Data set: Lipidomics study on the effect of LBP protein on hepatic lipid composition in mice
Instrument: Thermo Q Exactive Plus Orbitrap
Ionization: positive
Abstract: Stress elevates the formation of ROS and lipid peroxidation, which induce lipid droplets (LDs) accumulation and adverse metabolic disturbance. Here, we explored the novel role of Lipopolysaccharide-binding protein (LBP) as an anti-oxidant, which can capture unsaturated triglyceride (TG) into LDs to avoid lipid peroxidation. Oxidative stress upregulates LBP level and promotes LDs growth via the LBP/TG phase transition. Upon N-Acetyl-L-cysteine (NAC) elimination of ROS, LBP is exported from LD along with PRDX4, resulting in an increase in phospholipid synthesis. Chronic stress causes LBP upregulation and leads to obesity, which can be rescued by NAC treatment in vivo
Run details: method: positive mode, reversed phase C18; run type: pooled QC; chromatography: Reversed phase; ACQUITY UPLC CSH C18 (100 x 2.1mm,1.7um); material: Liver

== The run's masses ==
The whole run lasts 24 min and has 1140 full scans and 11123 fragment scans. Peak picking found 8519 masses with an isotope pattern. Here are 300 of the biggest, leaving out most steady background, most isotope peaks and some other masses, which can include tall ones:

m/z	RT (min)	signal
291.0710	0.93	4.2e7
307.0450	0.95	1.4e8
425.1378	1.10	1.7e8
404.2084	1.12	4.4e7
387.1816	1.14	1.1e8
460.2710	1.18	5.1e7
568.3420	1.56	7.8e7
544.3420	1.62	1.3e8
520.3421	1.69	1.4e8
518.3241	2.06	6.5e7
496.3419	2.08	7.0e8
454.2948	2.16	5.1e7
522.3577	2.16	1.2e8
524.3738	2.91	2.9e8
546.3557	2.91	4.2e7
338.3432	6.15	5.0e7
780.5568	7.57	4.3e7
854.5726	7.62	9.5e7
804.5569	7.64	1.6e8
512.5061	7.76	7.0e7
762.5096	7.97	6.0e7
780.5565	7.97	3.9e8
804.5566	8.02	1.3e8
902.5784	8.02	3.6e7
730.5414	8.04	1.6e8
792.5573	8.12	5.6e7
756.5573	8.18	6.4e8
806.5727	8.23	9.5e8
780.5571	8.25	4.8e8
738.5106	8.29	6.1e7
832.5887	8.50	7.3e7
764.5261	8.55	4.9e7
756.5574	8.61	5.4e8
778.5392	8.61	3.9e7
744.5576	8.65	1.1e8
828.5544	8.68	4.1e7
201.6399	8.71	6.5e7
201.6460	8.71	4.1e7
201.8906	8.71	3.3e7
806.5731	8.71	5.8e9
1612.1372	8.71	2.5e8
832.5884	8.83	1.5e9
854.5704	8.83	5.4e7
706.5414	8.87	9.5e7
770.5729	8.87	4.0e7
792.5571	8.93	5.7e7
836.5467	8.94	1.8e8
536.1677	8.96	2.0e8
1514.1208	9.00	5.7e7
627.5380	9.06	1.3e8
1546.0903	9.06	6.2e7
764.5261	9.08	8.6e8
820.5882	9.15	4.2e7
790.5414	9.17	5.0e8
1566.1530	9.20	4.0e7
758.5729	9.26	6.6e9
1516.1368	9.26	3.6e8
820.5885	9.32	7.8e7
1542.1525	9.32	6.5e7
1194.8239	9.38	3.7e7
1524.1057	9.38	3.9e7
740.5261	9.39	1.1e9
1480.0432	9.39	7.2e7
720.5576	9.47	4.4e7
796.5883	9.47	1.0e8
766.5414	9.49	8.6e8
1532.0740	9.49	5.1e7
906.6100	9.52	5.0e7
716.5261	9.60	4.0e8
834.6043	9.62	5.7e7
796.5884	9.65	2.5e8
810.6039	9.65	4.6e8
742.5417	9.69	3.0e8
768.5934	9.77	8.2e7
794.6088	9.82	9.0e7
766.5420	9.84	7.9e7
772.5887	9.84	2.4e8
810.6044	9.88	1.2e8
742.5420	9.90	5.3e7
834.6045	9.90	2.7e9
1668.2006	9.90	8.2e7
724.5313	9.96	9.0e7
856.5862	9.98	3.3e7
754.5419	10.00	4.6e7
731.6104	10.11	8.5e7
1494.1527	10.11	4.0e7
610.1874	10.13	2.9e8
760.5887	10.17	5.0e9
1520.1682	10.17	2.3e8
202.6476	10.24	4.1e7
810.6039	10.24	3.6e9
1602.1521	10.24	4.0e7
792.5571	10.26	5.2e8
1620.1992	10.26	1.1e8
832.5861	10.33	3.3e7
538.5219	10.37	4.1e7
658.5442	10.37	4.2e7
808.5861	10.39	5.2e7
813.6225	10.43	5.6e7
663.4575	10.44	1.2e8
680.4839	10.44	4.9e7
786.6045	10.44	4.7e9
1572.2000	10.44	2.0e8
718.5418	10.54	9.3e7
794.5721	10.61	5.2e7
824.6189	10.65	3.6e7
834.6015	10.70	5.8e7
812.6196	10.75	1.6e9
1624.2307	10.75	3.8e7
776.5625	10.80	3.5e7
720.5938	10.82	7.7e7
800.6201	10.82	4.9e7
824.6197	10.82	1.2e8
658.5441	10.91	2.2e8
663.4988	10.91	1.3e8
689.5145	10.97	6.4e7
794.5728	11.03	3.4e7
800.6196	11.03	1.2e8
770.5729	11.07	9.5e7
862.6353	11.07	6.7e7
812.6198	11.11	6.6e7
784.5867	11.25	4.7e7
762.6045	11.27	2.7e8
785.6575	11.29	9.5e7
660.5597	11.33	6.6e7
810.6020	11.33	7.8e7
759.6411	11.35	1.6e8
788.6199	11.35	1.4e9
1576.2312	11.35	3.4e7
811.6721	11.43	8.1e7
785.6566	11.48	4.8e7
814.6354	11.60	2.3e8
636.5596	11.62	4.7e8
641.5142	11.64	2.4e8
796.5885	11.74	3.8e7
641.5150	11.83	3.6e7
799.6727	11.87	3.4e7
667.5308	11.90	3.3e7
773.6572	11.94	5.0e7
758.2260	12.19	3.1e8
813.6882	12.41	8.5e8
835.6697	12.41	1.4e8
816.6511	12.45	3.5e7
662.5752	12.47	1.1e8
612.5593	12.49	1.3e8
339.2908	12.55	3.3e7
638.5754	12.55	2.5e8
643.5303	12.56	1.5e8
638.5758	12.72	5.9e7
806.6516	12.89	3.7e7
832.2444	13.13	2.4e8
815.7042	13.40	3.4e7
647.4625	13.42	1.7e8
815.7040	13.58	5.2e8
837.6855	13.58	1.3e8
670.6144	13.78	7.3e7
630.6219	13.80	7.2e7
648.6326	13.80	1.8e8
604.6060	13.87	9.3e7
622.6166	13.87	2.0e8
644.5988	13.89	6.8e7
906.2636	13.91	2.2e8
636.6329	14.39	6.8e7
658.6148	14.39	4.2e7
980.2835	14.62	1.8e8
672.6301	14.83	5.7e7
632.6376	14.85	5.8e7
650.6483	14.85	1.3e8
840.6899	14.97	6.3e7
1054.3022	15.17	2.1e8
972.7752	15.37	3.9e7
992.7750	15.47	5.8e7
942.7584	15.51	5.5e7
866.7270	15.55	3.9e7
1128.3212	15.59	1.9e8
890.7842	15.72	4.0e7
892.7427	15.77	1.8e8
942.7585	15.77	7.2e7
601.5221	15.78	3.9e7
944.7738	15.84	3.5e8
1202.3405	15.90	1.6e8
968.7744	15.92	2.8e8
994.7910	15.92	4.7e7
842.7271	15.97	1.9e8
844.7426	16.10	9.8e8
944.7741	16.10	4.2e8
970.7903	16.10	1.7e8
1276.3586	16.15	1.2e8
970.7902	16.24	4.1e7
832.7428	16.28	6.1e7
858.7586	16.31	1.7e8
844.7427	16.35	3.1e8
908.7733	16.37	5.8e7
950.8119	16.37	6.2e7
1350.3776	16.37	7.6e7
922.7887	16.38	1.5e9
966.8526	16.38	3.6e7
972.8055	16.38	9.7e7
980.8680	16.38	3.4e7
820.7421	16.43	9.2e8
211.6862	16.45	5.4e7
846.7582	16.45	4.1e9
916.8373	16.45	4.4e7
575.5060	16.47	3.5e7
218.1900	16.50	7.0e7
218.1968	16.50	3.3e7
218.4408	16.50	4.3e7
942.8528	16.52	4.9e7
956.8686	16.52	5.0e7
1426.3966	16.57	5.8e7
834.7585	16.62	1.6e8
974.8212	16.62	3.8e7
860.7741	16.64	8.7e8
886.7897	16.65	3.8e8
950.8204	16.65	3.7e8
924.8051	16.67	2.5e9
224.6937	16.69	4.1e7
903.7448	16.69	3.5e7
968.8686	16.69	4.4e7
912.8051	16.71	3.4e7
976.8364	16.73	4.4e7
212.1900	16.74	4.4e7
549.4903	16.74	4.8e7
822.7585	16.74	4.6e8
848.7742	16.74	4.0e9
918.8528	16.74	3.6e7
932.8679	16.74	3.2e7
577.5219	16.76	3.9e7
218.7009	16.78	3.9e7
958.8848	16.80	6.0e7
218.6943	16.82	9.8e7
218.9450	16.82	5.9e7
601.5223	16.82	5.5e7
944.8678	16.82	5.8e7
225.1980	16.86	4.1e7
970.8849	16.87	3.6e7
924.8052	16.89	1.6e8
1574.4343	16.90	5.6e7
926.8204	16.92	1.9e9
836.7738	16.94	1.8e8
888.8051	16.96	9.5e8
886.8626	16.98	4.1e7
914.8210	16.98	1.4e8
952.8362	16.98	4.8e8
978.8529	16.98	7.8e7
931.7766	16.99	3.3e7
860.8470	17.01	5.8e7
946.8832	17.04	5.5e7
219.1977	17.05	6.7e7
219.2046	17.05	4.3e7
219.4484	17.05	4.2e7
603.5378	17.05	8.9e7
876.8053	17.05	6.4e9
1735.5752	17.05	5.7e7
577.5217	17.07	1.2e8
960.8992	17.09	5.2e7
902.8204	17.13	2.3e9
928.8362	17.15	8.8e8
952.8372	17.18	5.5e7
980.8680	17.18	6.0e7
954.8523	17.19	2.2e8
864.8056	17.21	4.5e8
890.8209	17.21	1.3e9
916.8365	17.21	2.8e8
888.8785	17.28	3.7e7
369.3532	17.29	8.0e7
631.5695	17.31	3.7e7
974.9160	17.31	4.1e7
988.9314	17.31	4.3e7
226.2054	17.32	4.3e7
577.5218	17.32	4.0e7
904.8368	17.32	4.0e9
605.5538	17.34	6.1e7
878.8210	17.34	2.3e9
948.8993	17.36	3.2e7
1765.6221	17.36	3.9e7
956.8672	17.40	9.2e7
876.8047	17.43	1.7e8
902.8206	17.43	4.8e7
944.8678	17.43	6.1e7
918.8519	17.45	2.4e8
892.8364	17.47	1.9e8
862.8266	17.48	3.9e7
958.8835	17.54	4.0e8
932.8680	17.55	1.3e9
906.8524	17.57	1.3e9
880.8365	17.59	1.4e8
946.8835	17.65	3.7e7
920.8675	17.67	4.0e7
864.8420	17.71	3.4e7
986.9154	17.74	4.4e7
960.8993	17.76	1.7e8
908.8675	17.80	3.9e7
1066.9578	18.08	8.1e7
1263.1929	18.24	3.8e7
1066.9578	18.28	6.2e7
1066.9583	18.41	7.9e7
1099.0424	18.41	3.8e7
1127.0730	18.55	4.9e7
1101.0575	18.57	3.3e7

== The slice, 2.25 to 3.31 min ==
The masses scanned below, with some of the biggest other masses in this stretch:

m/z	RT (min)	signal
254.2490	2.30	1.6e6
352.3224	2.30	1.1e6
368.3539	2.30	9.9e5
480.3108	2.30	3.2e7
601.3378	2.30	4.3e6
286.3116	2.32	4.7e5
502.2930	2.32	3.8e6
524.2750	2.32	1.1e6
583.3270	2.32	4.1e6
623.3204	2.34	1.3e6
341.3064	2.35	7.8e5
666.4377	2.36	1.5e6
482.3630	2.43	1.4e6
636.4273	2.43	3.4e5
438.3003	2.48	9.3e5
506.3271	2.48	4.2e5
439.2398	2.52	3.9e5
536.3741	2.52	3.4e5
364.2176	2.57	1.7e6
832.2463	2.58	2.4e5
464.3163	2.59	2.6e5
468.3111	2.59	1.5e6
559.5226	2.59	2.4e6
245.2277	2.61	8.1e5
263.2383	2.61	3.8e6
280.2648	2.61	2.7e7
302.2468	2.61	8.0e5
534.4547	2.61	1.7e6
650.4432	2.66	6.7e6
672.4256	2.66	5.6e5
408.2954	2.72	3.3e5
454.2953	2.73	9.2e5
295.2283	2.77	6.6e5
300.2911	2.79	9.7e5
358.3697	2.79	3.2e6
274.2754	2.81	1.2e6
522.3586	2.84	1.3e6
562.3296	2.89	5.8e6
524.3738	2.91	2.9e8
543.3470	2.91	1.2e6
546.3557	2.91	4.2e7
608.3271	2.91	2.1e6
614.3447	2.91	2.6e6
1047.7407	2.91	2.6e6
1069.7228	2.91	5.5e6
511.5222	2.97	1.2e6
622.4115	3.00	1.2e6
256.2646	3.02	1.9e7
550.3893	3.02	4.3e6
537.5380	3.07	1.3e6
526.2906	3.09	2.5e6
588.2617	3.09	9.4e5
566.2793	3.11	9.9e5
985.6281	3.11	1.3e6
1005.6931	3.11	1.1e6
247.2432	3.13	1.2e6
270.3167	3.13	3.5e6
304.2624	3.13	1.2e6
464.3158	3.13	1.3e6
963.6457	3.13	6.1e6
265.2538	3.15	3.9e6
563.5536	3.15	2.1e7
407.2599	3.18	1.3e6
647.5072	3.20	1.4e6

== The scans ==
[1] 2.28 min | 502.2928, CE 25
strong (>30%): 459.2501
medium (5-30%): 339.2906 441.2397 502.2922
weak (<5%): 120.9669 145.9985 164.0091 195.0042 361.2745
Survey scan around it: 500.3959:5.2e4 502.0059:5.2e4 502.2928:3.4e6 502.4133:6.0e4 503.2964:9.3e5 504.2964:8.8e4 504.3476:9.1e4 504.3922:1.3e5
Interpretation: LPE 18:1, C23H46NO7P, [M+Na]+ (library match). The chain is known only by its carbons and double bonds.

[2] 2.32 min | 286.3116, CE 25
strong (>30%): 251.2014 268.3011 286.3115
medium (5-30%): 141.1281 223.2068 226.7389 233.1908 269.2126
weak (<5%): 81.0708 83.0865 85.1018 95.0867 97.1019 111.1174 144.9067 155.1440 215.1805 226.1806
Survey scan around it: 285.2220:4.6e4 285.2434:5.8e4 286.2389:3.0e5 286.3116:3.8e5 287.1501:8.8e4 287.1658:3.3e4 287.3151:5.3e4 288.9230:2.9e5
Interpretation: Likely formula C18H39NO ([M+H]+, ion C18H40NO+). (p = 0.97)

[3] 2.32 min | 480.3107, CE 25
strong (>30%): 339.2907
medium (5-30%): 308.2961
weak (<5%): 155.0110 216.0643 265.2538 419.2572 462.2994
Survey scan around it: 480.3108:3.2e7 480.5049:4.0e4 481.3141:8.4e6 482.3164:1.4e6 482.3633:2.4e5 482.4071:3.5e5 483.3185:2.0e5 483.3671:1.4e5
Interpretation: Elutes with scan 1, and together they fit one molecule, C23H46NO7P, as [M+Na]+ there and [M+H]+ here. [M+H]+ of LPE 18:1, C23H46NO7P (rule-based lipid annotation).

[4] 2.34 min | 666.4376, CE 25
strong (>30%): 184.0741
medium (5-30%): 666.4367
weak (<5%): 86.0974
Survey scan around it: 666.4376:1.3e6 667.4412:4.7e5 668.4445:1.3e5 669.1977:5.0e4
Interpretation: The ion is C33H65NO10P+. (p = 0.95) Class: Glycerophospholipids.

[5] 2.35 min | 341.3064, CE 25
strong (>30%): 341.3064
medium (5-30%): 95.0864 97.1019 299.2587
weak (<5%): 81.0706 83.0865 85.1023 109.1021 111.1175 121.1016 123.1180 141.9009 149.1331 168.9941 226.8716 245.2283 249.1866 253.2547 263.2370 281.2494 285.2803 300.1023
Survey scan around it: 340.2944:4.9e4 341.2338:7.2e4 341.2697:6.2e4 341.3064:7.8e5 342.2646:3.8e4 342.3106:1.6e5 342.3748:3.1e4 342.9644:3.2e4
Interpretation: The ion is C21H41O3+. Possibly formed in the source. (p = 1.00)

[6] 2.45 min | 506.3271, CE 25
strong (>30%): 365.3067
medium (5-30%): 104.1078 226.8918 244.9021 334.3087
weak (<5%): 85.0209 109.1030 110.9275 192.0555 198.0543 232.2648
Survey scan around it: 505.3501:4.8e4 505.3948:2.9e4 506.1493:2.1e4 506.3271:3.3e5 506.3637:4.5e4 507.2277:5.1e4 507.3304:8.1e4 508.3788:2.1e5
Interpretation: Fragments are those of a lysophosphatidylethanolamine. Mass fits LPE 20:2, C25H48NO7P, as [M+H]+.

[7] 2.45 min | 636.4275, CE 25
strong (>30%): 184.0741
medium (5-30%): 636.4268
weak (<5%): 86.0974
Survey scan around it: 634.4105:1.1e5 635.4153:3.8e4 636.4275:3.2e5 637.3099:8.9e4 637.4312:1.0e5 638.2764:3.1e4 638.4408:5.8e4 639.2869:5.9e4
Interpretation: Likely formula C32H62NO9P ([M+H]+, ion C32H63NO9P+). (p = 0.85) Class: Glycerophospholipids.

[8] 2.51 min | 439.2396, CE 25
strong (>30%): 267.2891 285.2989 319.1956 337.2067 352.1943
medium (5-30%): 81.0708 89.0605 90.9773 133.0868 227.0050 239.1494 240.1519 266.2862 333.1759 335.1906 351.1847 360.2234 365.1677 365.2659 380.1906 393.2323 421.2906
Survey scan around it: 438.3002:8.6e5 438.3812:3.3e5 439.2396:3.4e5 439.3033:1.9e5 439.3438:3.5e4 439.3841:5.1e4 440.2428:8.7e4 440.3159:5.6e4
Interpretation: By mass alone: 133.0868 C6H13O3+, 89.0605 C4H9O2+, 81.0708 C6H9+. Formula candidates: C21H35N4O4S+, score 0.18.

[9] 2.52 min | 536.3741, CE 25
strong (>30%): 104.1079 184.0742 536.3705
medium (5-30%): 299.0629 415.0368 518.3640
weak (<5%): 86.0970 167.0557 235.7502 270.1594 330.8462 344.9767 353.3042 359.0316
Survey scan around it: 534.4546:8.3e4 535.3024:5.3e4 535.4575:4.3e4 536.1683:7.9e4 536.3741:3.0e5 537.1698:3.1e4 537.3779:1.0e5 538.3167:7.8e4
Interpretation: Fragments are those of a lysophosphatidylcholine. Mass fits LPC 19:1, C27H54NO7P, as [M+H]+.

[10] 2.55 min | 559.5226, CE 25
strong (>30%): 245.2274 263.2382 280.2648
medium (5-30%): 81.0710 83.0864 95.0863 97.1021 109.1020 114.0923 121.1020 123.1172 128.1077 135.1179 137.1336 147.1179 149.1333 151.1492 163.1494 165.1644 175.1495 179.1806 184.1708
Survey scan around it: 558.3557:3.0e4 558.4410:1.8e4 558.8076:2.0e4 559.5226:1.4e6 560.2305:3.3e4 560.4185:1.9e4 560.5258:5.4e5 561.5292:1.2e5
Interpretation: The ion is C36H67N2O2+. (p = 0.97)

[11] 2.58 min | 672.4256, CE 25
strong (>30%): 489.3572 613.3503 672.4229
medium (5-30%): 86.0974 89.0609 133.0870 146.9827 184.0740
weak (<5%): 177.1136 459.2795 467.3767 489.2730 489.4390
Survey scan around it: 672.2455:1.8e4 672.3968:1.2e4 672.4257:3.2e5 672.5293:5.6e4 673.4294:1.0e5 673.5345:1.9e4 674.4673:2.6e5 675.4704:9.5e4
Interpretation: Lipid PC 25:1;O (C33H64NO9P, [M+Na]+); chains and positions are not fixed. (p = 0.93)

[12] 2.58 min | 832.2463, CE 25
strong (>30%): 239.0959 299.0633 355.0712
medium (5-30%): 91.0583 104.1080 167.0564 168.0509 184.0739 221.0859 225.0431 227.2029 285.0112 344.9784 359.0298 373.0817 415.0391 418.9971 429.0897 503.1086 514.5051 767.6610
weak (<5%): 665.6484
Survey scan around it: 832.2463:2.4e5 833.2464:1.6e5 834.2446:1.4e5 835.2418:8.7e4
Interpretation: Likely siloxane background ion. (p = 0.95)

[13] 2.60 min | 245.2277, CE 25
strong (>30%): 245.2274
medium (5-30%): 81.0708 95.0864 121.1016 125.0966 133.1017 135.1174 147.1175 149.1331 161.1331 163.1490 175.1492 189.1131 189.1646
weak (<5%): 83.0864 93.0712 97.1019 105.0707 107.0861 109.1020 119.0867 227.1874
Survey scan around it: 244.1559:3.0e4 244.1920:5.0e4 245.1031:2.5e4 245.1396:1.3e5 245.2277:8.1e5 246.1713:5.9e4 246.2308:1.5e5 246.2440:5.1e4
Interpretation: The ion is C18H29+. (p = 1.00).
Ranked candidates for C18H30O [M+H-H2O]+:
- octadeca-7,9,12,15-tetraen-6-ol, CCC=CCC=CCC=CC=CC(O)CCCCC 0.06
- octadeca-6,10,12,15-tetraen-9-ol, CCC=CCC=CC=CC(O)CC=CCCCCC 0.06
- octadeca-4,6,9,12-tetraen-3-ol, CCCCCC=CCC=CCC=CC=CC(O)CC 0.04
- something else 0.84

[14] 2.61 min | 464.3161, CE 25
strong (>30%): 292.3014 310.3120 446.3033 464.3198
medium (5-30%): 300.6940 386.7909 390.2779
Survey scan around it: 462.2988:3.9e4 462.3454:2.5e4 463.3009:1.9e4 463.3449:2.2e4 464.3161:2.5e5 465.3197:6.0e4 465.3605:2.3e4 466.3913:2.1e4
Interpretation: Lipid LPE O-18:2 (C23H46NO6P, [M+H]+); chains and positions are not fixed. (p = 0.95)

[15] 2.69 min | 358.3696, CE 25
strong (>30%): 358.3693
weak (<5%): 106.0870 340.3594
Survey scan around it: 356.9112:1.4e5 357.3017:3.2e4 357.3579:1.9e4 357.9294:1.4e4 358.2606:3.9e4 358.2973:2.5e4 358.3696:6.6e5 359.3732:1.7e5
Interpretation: The ion is C22H48NO2+. (p = 1.00)

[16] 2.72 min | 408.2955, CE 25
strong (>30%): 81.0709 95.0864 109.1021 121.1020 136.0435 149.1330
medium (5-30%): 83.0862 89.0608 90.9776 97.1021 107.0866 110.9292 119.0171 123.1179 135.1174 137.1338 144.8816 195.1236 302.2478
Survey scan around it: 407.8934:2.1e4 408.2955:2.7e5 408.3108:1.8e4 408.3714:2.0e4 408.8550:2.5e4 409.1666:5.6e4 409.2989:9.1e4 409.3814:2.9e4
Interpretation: Likely formula C24H41NO2S ([M+H]+, ion C24H42NO2S+). (p = 0.95).
Ranked candidates for C24H41NO2S [M+H]+:
- COC(=O)C(N)CSCC=C(C)CCC=C(C)CCC=C(C)CCC=C(C)C 0.37
- COC(=O)C(CS)NCC=C(C)CCC=C(C)CCC=C(C)CCC=C(C)C 0.04
- COC(=O)C(N)CSC(C=C(C)CCC=C(C)C)CC=C(C)CCC=C(C)C 0.03
- something else 0.56

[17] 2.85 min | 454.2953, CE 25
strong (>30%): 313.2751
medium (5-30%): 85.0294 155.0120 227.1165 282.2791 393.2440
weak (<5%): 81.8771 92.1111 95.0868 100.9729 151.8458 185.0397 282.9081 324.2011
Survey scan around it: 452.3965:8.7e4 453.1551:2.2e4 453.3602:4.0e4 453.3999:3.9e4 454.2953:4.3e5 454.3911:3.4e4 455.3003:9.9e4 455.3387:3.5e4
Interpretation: Lipid: LPE 16:0 (C21H44NO7P, [M+H]+).

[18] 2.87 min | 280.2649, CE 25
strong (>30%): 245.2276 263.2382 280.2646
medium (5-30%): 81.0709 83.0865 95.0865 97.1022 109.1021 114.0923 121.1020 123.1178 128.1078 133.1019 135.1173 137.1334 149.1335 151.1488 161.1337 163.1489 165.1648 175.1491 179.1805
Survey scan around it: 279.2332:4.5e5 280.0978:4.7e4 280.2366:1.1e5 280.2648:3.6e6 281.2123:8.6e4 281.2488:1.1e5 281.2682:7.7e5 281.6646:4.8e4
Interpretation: The ion is C18H34NO+. (p = 1.00)

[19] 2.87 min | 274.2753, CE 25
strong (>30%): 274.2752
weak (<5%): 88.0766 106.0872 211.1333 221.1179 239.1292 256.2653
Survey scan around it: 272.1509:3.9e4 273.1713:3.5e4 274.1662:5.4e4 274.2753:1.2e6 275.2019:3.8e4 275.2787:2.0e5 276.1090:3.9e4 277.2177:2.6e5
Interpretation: The ion is C16H36NO2+. (p = 1.00).
Ranked candidates:
- Lauryldiethanolamine, CCCCCCCCCCCCN(CCO)CCO as [M+H]+ 0.46
- Palmitic acid, CCCCCCCCCCCCCCCC(=O)O as [M+NH4]+ 0.14
- something else 0.40

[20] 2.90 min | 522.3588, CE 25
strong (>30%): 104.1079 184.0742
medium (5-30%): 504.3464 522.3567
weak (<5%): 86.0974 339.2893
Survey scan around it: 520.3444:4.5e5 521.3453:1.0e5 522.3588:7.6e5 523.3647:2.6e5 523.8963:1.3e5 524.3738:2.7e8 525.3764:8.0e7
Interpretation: Level 3: LPC 18:1 | C26H52NO7P | [M+H]+.

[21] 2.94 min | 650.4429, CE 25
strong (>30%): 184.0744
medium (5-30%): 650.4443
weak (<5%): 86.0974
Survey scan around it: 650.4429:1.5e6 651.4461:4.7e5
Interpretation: This mass peaks at the same time as that of scan 11, and the two masses fit one molecule, C33H64NO9P, as [M+Na]+ there and [M+H]+ here. So this ion is probably C33H65NO9P+.

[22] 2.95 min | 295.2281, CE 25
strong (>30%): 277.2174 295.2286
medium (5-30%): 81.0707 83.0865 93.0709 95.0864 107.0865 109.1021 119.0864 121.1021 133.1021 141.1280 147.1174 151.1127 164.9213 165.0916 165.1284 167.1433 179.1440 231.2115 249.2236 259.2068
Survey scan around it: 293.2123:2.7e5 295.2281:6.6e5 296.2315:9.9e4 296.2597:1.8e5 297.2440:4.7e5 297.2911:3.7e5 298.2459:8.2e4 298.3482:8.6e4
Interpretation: The ion is C18H31O3+. (p = 1.00)

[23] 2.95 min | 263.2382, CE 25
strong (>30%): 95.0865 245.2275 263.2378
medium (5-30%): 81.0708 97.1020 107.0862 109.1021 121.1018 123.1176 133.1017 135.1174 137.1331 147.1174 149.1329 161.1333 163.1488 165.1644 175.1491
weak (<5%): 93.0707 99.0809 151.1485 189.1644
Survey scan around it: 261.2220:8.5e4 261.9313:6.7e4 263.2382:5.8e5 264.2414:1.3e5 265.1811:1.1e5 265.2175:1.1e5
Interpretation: This mass peaks at the same time as that of scan 10, which has this ion among its fragments, so it may be a piece broken off in the ion source. Without that clue: The ion is C18H31O+. (p = 1.00) Class: Fatty Acyls. Possibly formed in the source.

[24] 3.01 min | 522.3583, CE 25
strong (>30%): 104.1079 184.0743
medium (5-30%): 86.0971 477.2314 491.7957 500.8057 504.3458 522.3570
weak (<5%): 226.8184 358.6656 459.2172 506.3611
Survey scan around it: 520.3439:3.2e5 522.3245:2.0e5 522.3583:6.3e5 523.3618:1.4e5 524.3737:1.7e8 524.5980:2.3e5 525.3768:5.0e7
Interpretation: Fragments are those of a lysophosphatidylcholine. Mass fits LPC 18:1, C26H52NO7P, as [M+H]+.

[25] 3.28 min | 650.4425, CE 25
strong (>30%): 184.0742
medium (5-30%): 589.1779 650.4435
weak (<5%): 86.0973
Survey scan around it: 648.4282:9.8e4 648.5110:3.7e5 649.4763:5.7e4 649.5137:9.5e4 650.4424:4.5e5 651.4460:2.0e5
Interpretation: This mass peaks at the same time as that of scan 11, and together they fit one molecule, C33H64NO9P, as [M+Na]+ there and [M+H]+ here. The ion is then C33H65NO9P+.

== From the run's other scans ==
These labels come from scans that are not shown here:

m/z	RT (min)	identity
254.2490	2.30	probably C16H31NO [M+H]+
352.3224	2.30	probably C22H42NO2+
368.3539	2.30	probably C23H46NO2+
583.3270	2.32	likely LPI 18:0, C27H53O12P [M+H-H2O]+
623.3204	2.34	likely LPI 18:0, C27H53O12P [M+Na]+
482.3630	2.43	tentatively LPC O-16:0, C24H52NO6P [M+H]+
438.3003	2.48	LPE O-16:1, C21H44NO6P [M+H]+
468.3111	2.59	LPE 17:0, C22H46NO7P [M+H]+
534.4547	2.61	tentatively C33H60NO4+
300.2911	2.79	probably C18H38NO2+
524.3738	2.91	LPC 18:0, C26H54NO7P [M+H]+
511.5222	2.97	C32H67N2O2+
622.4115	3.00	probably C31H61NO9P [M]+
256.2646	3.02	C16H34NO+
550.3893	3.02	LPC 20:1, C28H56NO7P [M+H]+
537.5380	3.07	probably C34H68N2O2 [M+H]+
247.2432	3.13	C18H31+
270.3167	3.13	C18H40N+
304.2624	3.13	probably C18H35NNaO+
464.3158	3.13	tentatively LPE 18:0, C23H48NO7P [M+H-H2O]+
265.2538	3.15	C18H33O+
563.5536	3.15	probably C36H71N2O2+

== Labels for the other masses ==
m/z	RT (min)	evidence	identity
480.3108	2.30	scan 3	LPE 18:1, C23H46NO7P [M+H]+
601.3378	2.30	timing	probably [M+H]+ of the molecule that gives 623.3204 (likely LPI 18:0)
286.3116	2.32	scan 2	probably C18H39NO [M+H]+
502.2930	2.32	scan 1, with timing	probably [M+Na]+ of the molecule that gives 480.3108 (LPE 18:1)
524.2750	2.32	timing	probably [M+2Na-H]+ of the molecule that gives 480.3108 (LPE 18:1)
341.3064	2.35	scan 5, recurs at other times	C21H41O3+ (perhaps background, or a peak's tail)
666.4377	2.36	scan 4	C33H65NO10P+
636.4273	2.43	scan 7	probably C32H62NO9P [M+H]+
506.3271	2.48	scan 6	LPE 20:2, C25H48NO7P [M+H]+
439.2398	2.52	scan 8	unlabelled
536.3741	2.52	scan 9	LPC 19:1, C27H54NO7P [M+H]+
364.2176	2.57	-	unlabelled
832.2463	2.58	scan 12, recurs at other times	probably a siloxane background ion (perhaps background, or a peak's tail)
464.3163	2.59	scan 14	LPE O-18:2, C23H46NO6P [M+H]+
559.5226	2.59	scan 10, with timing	probably [2M+H]+ of the molecule that gives 280.2648 (C18H33NO)
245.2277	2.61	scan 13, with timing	C18H29+, probably an in-source fragment of the molecule that gives 280.2648 (C18H33NO)
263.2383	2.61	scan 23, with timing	probably [M+H-NH3]+ of the molecule that gives 280.2648 (C18H33NO)
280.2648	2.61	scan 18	C18H34NO+, which with 302.2468, 559.5226, 263.2383 and 245.2277 fits [M+H]+ of C18H33NO
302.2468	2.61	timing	probably [M+Na]+ of the molecule that gives 280.2648 (C18H33NO)
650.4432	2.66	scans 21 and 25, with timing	probably [M+H]+ of the molecule that gives 672.4256 (PC 25:1;O)
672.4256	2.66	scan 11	PC 25:1;O, C33H64NO9P [M+Na]+
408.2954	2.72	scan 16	probably C24H41NO2S [M+H]+
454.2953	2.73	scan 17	LPE 16:0, C21H44NO7P [M+H]+
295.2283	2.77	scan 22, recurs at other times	C18H31O3+ (perhaps background, or a peak's tail)
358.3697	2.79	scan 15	C22H48NO2+
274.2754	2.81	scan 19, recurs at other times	C16H36NO2+ (perhaps background, or a peak's tail)
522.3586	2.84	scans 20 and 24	LPC 18:1, C26H52NO7P [M+H]+
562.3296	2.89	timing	probably [M+K]+ of the molecule that gives 524.3738 (LPC 18:0)
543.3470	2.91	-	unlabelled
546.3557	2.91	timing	probably [M+Na]+ of the molecule that gives 524.3738 (LPC 18:0)
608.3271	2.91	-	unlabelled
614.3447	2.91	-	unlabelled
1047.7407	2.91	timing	probably [2M+H]+ of the molecule that gives 524.3738 (LPC 18:0)
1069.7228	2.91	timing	probably [2M+Na]+ of the molecule that gives 524.3738 (LPC 18:0)
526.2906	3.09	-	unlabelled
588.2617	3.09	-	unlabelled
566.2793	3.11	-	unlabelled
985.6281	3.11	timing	probably [2M+Na]+ of the molecule that gives 464.3158 (tentatively LPE 18:0)
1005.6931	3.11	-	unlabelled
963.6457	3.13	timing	probably [2M+H]+ of the molecule that gives 464.3158 (tentatively LPE 18:0)
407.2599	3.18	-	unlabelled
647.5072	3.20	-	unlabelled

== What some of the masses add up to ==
- At 2.30 min, 3 masses probably come from one molecule, LPE 18:1 (C23H46NO7P): 480.3108 [M+H]+, 502.2930 [M+Na]+ and 524.2750 [M+2Na-H]+.
- At 2.34 min, 2 masses probably come from one molecule, likely LPI 18:0 (C27H53O12P): 623.3204 [M+Na]+ and 601.3378 [M+H]+.
- At 2.61 min, 5 masses probably come from one molecule, C18H33NO: 280.2648 [M+H]+, 302.2468 [M+Na]+, 559.5226 [2M+H]+, 263.2383 [M+H-NH3]+ and 245.2277 fragment.
- At 2.66 min, 2 masses probably come from one molecule, PC 25:1;O (C33H64NO9P): 672.4256 [M+Na]+ and 650.4432 [M+H]+.
- At 2.91 min, 5 masses probably come from one molecule, LPC 18:0 (C26H54NO7P): 524.3738 [M+H]+, 546.3557 [M+Na]+, 562.3296 [M+K]+, 1047.7407 [2M+H]+ and 1069.7228 [2M+Na]+.
- At 3.13 min, 3 masses probably come from one molecule, tentatively LPE 18:0 (C23H48NO7P): 464.3158 [M+H-H2O]+, 963.6457 [2M+H]+ and 985.6281 [2M+Na]+.